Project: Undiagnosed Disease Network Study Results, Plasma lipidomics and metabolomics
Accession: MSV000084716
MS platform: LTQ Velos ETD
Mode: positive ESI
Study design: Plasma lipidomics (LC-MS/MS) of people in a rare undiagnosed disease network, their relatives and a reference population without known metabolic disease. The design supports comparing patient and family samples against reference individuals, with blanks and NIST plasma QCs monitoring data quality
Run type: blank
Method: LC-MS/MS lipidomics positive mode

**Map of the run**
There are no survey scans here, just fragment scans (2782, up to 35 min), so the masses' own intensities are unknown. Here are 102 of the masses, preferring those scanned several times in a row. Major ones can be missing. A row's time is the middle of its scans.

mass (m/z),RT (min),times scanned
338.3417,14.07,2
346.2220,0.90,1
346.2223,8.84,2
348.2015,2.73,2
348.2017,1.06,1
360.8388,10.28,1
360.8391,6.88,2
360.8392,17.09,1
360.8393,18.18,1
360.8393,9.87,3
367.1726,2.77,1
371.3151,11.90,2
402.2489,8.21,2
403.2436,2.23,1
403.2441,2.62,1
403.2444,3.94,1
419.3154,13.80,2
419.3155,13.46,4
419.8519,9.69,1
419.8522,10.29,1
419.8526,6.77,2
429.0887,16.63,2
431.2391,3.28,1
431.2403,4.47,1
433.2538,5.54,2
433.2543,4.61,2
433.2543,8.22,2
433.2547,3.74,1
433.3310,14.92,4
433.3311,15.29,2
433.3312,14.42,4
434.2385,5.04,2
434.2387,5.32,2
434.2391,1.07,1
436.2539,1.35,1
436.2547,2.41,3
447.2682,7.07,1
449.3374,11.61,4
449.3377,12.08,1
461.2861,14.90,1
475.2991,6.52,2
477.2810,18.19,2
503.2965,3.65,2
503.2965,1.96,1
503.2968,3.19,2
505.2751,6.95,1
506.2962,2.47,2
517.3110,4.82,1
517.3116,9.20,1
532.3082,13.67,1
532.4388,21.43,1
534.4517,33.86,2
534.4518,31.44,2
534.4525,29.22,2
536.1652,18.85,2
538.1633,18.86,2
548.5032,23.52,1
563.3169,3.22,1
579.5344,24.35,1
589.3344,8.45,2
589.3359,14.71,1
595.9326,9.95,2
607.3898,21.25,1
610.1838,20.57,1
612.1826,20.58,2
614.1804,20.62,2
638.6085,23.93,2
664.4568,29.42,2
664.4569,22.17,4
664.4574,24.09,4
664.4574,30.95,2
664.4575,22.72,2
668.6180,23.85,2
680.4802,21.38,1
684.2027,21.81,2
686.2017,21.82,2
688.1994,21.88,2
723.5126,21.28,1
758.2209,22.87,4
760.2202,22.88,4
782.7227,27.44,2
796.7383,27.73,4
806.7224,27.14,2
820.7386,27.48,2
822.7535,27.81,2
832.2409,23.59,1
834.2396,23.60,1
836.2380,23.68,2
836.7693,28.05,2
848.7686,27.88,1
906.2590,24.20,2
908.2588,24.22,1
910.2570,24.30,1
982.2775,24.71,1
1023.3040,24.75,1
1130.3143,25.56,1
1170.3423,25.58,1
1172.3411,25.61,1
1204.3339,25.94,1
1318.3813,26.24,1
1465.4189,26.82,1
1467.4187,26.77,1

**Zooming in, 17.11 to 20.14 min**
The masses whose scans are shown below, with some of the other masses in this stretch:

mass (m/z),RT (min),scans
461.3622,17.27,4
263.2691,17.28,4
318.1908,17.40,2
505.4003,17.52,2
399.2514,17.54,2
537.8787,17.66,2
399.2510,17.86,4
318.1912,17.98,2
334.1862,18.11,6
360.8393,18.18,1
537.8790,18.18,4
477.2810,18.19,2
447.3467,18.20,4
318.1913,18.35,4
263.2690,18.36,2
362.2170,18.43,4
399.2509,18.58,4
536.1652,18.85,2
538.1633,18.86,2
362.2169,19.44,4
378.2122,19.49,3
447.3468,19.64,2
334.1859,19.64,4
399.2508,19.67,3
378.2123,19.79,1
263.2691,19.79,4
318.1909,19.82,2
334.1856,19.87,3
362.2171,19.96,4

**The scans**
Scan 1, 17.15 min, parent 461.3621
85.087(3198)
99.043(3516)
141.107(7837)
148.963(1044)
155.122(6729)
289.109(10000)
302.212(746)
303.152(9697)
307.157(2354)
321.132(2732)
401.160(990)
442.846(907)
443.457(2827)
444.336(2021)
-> Composition C29H49O4+; not identified further. This scan alone may not settle the call. Some main peaks are unassigned, so the spectrum may be mixed.

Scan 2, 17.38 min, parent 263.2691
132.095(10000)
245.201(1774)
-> Best ion formula, uncertain: C14H35N2O2+. This scan alone may not settle the call.

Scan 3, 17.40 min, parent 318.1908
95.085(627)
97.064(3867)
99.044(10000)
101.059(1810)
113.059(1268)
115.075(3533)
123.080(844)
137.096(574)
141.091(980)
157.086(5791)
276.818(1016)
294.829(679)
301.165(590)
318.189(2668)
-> Likely formula C15H24O6 ([M+NH4]+, ion C15H28NO6+).
Peak assignments:
- m/z 95.085 C7H11+
- m/z 97.064 C6H9O+
- m/z 99.044 C5H7O2+
- m/z 101.059 C5H9O2+
- m/z 113.059 C6H9O2+
- m/z 115.075 C6H11O2+
- m/z 123.080 C8H11O+ (C7H17NO5 lost)
- m/z 137.096 C9H13O+ (C6H15NO5 lost)
- m/z 141.091 C8H13O2+ (C7H15NO4 lost)
- m/z 157.086 C8H13O3+ (C7H15NO3 lost)
- m/z 301.165 C15H25O6+ (NH3 lost)
- m/z 318.189 C15H28NO6+ (precursor)

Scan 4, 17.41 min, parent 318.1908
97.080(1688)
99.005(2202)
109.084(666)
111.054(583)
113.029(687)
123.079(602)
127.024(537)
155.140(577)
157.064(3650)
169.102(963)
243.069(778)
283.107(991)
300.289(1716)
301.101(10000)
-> Composition C15H28NO6+; not identified further. This scan alone may not settle the call. Some main peaks are unassigned, so the spectrum may be mixed.

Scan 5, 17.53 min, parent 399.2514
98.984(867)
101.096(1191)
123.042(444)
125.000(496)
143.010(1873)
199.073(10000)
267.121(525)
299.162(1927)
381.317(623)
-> [M+H]+ of C18H39O7P. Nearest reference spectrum Tri(butoxyethyl)phosphate, CCCCOCCOP(=O)(OCCOCCCC)OCCOCCCC; the fit is partial, so an isomer is as likely.
Peak assignments:
- m/z 98.984 H4O4P+
- m/z 101.096 C6H13O+
- m/z 125.000 C2H6O4P+
- m/z 143.010 C2H8O5P+
- m/z 199.073 C6H16O5P+
- m/z 299.162 C12H28O6P+ (C6H12O lost)

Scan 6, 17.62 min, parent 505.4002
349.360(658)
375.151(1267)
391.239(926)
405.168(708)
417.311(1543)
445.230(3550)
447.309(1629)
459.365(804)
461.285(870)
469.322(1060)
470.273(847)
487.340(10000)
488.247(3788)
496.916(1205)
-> Best ion formula, uncertain: C30H53N2O4+. This scan alone may not settle the call.

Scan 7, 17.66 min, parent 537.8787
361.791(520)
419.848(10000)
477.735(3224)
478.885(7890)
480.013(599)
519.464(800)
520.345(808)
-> Reads as inorganic or metal-containing ion.

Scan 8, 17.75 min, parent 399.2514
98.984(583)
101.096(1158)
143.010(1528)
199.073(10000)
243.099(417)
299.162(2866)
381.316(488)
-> Formula C18H39O7P, ion [M+H]+. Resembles Tri(butoxyethyl)phosphate (CCCCOCCOP(=O)(OCCOCCCC)OCCOCCCC) but not peak for peak; possibly an isomer.
Peak assignments:
- m/z 98.984 H4O4P+
- m/z 101.096 C6H13O+
- m/z 143.010 C2H8O5P+
- m/z 199.073 C6H16O5P+
- m/z 243.099 C8H20O6P+ (C10H20O lost)
- m/z 299.162 C12H28O6P+ (C6H12O lost)

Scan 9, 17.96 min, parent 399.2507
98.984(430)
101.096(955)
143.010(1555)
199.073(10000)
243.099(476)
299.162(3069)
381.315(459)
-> C18H39O7P, [M+H]+: Tri(butoxyethyl)phosphate or an isomer (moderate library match). CCCCOCCOP(=O)(OCCOCCCC)OCCOCCCC.
Peak assignments:
- m/z 98.984 H4O4P+
- m/z 101.096 C6H13O+
- m/z 143.010 C2H8O5P+
- m/z 199.073 C6H16O5P+
- m/z 243.099 C8H20O6P+ (C10H20O lost)
- m/z 299.162 C12H28O6P+ (C6H12O lost)

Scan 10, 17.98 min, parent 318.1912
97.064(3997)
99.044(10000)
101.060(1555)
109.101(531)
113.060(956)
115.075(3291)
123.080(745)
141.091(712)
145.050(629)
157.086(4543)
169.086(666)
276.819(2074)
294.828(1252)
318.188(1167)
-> Likely formula C15H24O6 ([M+NH4]+, ion C15H28NO6+).
Peak assignments:
- m/z 97.064 C6H9O+
- m/z 99.044 C5H7O2+
- m/z 101.060 C5H9O2+
- m/z 109.101 C8H13+
- m/z 113.060 C6H9O2+
- m/z 115.075 C6H11O2+
- m/z 123.080 C8H11O+ (C7H17NO5 lost)
- m/z 141.091 C8H13O2+ (C7H15NO4 lost)
- m/z 145.050 C6H9O4+ (C9H19NO2 lost)
- m/z 157.086 C8H13O3+ (C7H15NO3 lost)
- m/z 169.086 C9H13O3+ (C6H15NO3 lost)
- m/z 318.188 C15H28NO6+ (precursor)

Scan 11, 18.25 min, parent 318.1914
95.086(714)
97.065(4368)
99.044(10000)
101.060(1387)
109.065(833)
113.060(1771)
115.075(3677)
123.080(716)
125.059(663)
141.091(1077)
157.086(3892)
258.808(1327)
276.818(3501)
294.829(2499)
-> Likely formula C15H24O6 ([M+NH4]+, ion C15H28NO6+).
Candidates for C15H24O6 [M+NH4]+, with the chance of each:
- CC=COC1C(C2COC(C)(C)O2)OC2OC(C)(C)OC21: 0.11
- not listed: 0.89
Peak assignments:
- m/z 95.086 C7H11+
- m/z 97.065 C6H9O+
- m/z 99.044 C5H7O2+
- m/z 101.060 C5H9O2+
- m/z 109.065 C7H9O+
- m/z 113.060 C6H9O2+
- m/z 115.075 C6H11O2+
- m/z 123.080 C8H11O+ (C7H17NO5 lost)
- m/z 125.059 C7H9O2+ (C8H19NO4 lost)
- m/z 141.091 C8H13O2+ (C7H15NO4 lost)
- m/z 157.086 C8H13O3+ (C7H15NO3 lost)

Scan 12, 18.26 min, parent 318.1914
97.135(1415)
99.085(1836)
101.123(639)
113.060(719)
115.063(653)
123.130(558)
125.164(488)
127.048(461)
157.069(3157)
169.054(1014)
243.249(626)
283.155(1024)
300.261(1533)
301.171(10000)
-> Composition C15H28NO6+; not identified further. This scan alone may not settle the call. Some main peaks are unassigned, so the spectrum may be mixed.

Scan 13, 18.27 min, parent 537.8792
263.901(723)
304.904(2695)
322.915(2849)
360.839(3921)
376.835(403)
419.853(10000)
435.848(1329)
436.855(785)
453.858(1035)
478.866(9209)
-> Reads as inorganic or metal-containing ion.

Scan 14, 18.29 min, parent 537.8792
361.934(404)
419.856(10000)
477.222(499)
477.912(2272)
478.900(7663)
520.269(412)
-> Reads as inorganic or metal-containing ion. This scan alone may not settle the call.

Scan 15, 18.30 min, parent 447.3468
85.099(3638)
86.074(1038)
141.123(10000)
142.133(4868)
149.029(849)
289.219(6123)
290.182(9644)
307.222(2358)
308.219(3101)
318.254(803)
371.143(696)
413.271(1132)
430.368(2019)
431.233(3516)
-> Best ion formula, uncertain: C28H47O4+. Some main peaks are unassigned, so the spectrum may be mixed.

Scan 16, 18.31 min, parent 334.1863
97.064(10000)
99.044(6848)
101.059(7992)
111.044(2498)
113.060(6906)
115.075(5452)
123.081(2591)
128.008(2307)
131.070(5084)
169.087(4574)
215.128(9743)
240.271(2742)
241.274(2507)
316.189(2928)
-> Best ion formula, uncertain: C15H28NO7+. The call may need more than this one scan.
Peak assignments:
- m/z 97.064 C6H9O+
- m/z 99.044 C5H7O2+
- m/z 101.059 C5H9O2+
- m/z 111.044 C6H7O2+
- m/z 113.060 C6H9O2+
- m/z 115.075 C6H11O2+
- m/z 123.081 C8H11O+
- m/z 131.070 C6H11O3+
- m/z 169.087 C9H13O3+ (C6H15NO4 lost)
- m/z 215.128 C11H19O4+ (C4H9NO3 lost)

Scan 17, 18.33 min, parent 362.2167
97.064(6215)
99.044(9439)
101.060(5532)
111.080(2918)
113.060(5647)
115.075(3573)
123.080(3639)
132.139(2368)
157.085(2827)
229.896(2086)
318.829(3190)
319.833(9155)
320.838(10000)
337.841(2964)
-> Likely formula C17H28O7 ([M+NH4]+, ion C17H32NO7+). This scan alone may not settle the call.
Peak assignments:
- m/z 97.064 C6H9O+
- m/z 99.044 C5H7O2+
- m/z 101.060 C5H9O2+
- m/z 111.080 C7H11O+
- m/z 113.060 C6H9O2+
- m/z 115.075 C6H11O2+
- m/z 123.080 C8H11O+
- m/z 157.085 C8H13O3+

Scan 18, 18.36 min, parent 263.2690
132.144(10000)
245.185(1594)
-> Best ion formula, uncertain: C14H35N2O2+. This scan alone may not settle the call. Some main peaks are unassigned, so the spectrum may be mixed.

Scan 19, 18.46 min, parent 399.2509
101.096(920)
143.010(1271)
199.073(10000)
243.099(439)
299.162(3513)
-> [M+H]+ of Tri(butoxyethyl)phosphate (C18H39O7P); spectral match. C(CCC)OCCOP(=O)(OCCOCCCC)OCCOCCCC A positional isomer or stereoisomer could give the same spectrum.
Peak assignments:
- m/z 101.096 C6H13O+ (piece *CCOCCCC)
- m/z 143.010 C2H8O5P+
- m/z 199.073 C6H16O5P+
- m/z 243.099 C8H20O6P+ (C10H20O lost)
- m/z 299.162 C12H28O6P+ (piece *OP(=O)(OCCOCCCC)OCCOCCCC)

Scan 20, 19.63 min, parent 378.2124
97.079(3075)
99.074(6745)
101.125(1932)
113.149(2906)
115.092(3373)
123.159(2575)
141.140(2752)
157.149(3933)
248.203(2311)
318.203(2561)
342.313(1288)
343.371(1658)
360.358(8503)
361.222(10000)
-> Best ion formula, uncertain: C17H32NO8+. This scan alone may not settle the call.

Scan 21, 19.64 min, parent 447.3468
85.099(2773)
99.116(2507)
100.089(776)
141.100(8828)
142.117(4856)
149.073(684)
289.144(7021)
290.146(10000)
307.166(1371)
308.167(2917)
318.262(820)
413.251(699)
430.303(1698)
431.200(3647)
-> Best ion formula, uncertain: C28H47O4+. This scan alone may not settle the call. Some main peaks are unassigned, so the spectrum may be mixed.

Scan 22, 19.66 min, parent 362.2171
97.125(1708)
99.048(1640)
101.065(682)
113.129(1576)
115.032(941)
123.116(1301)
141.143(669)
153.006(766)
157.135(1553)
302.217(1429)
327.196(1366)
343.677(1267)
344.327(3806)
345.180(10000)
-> Composition C17H32NO7+; not identified further. This scan alone may not settle the call.

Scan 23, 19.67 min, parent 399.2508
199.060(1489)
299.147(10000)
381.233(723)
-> Composition C18H40O7P+; not identified further. This scan alone may not settle the call. Some main peaks are unassigned, so the spectrum may be mixed.

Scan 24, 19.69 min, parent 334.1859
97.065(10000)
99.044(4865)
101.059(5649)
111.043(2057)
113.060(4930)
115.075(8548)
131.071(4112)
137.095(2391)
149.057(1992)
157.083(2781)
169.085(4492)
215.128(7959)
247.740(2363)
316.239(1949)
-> Best ion formula, uncertain: C15H28NO7+. The call may need more than this one scan.
Peak assignments:
- m/z 97.065 C6H9O+
- m/z 99.044 C5H7O2+
- m/z 101.059 C5H9O2+
- m/z 111.043 C6H7O2+
- m/z 113.060 C6H9O2+
- m/z 115.075 C6H11O2+
- m/z 131.071 C6H11O3+
- m/z 137.095 C9H13O+ (C6H15NO6 lost)
- m/z 169.085 C9H13O3+ (C6H15NO4 lost)
- m/z 215.128 C11H19O4+ (C4H9NO3 lost)

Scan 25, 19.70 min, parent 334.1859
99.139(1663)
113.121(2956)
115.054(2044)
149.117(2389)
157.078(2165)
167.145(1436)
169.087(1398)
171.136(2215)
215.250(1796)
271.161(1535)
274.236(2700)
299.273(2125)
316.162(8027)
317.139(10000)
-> Low-mass fragments fit 149.117 C7H17O3+, 115.054 C9H7+.

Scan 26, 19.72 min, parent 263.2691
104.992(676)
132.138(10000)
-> Best ion formula, uncertain: C14H35N2O2+.
Peak assignments:
- m/z 132.138 C7H18NO+ (C7H17NO lost)

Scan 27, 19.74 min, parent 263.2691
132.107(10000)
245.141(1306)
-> Best ion formula, uncertain: C14H35N2O2+. This scan alone may not settle the call. Some main peaks are unassigned, so the spectrum may be mixed.

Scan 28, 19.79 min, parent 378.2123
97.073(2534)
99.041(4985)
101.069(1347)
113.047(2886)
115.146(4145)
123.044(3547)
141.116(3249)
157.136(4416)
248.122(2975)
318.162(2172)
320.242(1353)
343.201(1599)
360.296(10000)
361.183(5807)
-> Best ion formula, uncertain: C17H32NO8+. This scan alone may not settle the call.

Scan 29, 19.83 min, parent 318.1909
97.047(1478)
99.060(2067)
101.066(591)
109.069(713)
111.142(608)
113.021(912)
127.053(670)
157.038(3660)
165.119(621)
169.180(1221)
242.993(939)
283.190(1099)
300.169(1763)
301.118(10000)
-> Composition C15H28NO6+; not identified further. This scan alone may not settle the call. Some main peaks are unassigned, so the spectrum may be mixed.

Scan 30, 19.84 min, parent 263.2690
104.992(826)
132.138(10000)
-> Best ion formula, uncertain: C14H35N2O2+.
Peak assignments:
- m/z 132.138 C7H18NO+ (C7H17NO lost)

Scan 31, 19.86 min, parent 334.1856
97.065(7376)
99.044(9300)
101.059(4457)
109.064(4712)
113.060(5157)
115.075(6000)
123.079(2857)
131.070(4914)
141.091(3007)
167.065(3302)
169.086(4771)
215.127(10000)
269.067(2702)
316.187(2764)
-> Best ion formula, uncertain: C15H28NO7+. The call may need more than this one scan.
Peak assignments:
- m/z 97.065 C6H9O+
- m/z 99.044 C5H7O2+
- m/z 101.059 C5H9O2+
- m/z 109.064 C7H9O+
- m/z 113.060 C6H9O2+
- m/z 115.075 C6H11O2+
- m/z 131.070 C6H11O3+
- m/z 141.091 C8H13O2+ (C7H15NO5 lost)
- m/z 169.086 C9H13O3+ (C6H15NO4 lost)
- m/z 215.127 C11H19O4+ (C4H9NO3 lost)

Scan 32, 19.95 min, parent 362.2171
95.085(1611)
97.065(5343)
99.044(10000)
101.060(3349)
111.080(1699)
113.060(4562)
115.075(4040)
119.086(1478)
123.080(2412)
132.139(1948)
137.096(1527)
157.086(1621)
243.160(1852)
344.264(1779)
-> Likely formula C17H28O7 ([M+NH4]+, ion C17H32NO7+).
Peak assignments:
- m/z 95.085 C7H11+
- m/z 97.065 C6H9O+
- m/z 99.044 C5H7O2+
- m/z 101.060 C5H9O2+
- m/z 111.080 C7H11O+
- m/z 113.060 C6H9O2+
- m/z 115.075 C6H11O2+
- m/z 119.086 C9H11+
- m/z 123.080 C8H11O+
- m/z 137.096 C9H13O+
- m/z 157.086 C8H13O3+
- m/z 243.160 C13H23O4+ (C4H9NO3 lost)

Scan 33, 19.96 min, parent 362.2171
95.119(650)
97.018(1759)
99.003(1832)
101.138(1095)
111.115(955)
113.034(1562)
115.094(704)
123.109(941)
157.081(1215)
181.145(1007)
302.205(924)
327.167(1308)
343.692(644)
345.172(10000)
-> Composition C17H32NO7+; not identified further. This scan alone may not settle the call.

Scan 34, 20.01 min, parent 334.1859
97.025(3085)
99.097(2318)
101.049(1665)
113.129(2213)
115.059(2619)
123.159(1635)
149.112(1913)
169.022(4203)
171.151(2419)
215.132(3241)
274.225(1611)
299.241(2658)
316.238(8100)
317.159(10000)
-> Mass differences fit NH3 to 317.159.

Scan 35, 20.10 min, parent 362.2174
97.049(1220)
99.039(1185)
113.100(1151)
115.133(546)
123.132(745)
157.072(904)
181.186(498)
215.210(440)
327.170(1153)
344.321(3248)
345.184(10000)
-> Composition C17H32NO7+; not identified further. This scan alone may not settle the call.

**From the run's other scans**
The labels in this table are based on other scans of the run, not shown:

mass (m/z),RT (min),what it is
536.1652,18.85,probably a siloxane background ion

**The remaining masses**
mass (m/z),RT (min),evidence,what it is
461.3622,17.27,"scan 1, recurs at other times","probably C29H49O4+ (the spectrum may be mixed) (perhaps background, or a peak's tail)"
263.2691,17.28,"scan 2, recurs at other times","tentatively C14H35N2O2+ (perhaps background, or a peak's tail)"
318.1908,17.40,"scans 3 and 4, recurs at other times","probably C15H24O6 [M+NH4]+ (perhaps background, or a peak's tail)"
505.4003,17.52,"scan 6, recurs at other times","tentatively C30H53N2O4+ (perhaps background, or a peak's tail)"
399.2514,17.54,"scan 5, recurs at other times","tentatively Tri(butoxyethyl)phosphate or an isomer, C18H39O7P [M+H]+, usually a lab contaminant (perhaps background, or a peak's tail)"
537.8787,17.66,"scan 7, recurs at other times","probably an inorganic or metal-containing ion (perhaps background, or a peak's tail)"
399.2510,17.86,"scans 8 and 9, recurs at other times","tentatively Tri(butoxyethyl)phosphate or an isomer, C18H39O7P [M+H]+, usually a lab contaminant (perhaps background, or a peak's tail)"
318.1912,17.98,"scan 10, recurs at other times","probably C15H24O6 [M+NH4]+ (perhaps background, or a peak's tail)"
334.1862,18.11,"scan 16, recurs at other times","tentatively C15H28NO7+ (perhaps background, or a peak's tail)"
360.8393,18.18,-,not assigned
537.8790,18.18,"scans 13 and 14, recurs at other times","probably an inorganic or metal-containing ion (perhaps background, or a peak's tail)"
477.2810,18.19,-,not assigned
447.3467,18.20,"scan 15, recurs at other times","tentatively C28H47O4+ (the spectrum may be mixed) (perhaps background, or a peak's tail)"
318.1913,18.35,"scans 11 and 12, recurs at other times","probably C15H24O6 [M+NH4]+ (perhaps background, or a peak's tail)"
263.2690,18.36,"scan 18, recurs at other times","tentatively C14H35N2O2+ (the spectrum may be mixed) (perhaps background, or a peak's tail)"
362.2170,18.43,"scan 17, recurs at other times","probably C17H28O7 [M+NH4]+ (perhaps background, or a peak's tail)"
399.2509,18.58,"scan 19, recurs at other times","putatively Tri(butoxyethyl)phosphate, C18H39O7P [M+H]+, usually a lab contaminant (perhaps background, or a peak's tail)"
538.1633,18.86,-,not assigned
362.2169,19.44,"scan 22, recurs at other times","probably C17H32NO7+ (perhaps background, or a peak's tail)"
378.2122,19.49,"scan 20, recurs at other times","tentatively C17H32NO8+ (perhaps background, or a peak's tail)"
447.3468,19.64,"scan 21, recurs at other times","tentatively C28H47O4+ (the spectrum may be mixed) (perhaps background, or a peak's tail)"
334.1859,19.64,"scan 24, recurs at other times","tentatively C15H28NO7+ (perhaps background, or a peak's tail)"
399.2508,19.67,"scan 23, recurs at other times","probably C18H40O7P+ (the spectrum may be mixed) (perhaps background, or a peak's tail)"
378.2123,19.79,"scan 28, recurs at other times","tentatively C17H32NO8+ (perhaps background, or a peak's tail)"
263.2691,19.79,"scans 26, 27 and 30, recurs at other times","tentatively C14H35N2O2+ (perhaps background, or a peak's tail)"
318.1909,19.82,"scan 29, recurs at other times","probably C15H28NO6+ (the spectrum may be mixed) (perhaps background, or a peak's tail)"
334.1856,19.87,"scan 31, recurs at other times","tentatively C15H28NO7+ (perhaps background, or a peak's tail)"
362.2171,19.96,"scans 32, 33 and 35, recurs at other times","probably C17H28O7 [M+NH4]+ (perhaps background, or a peak's tail)"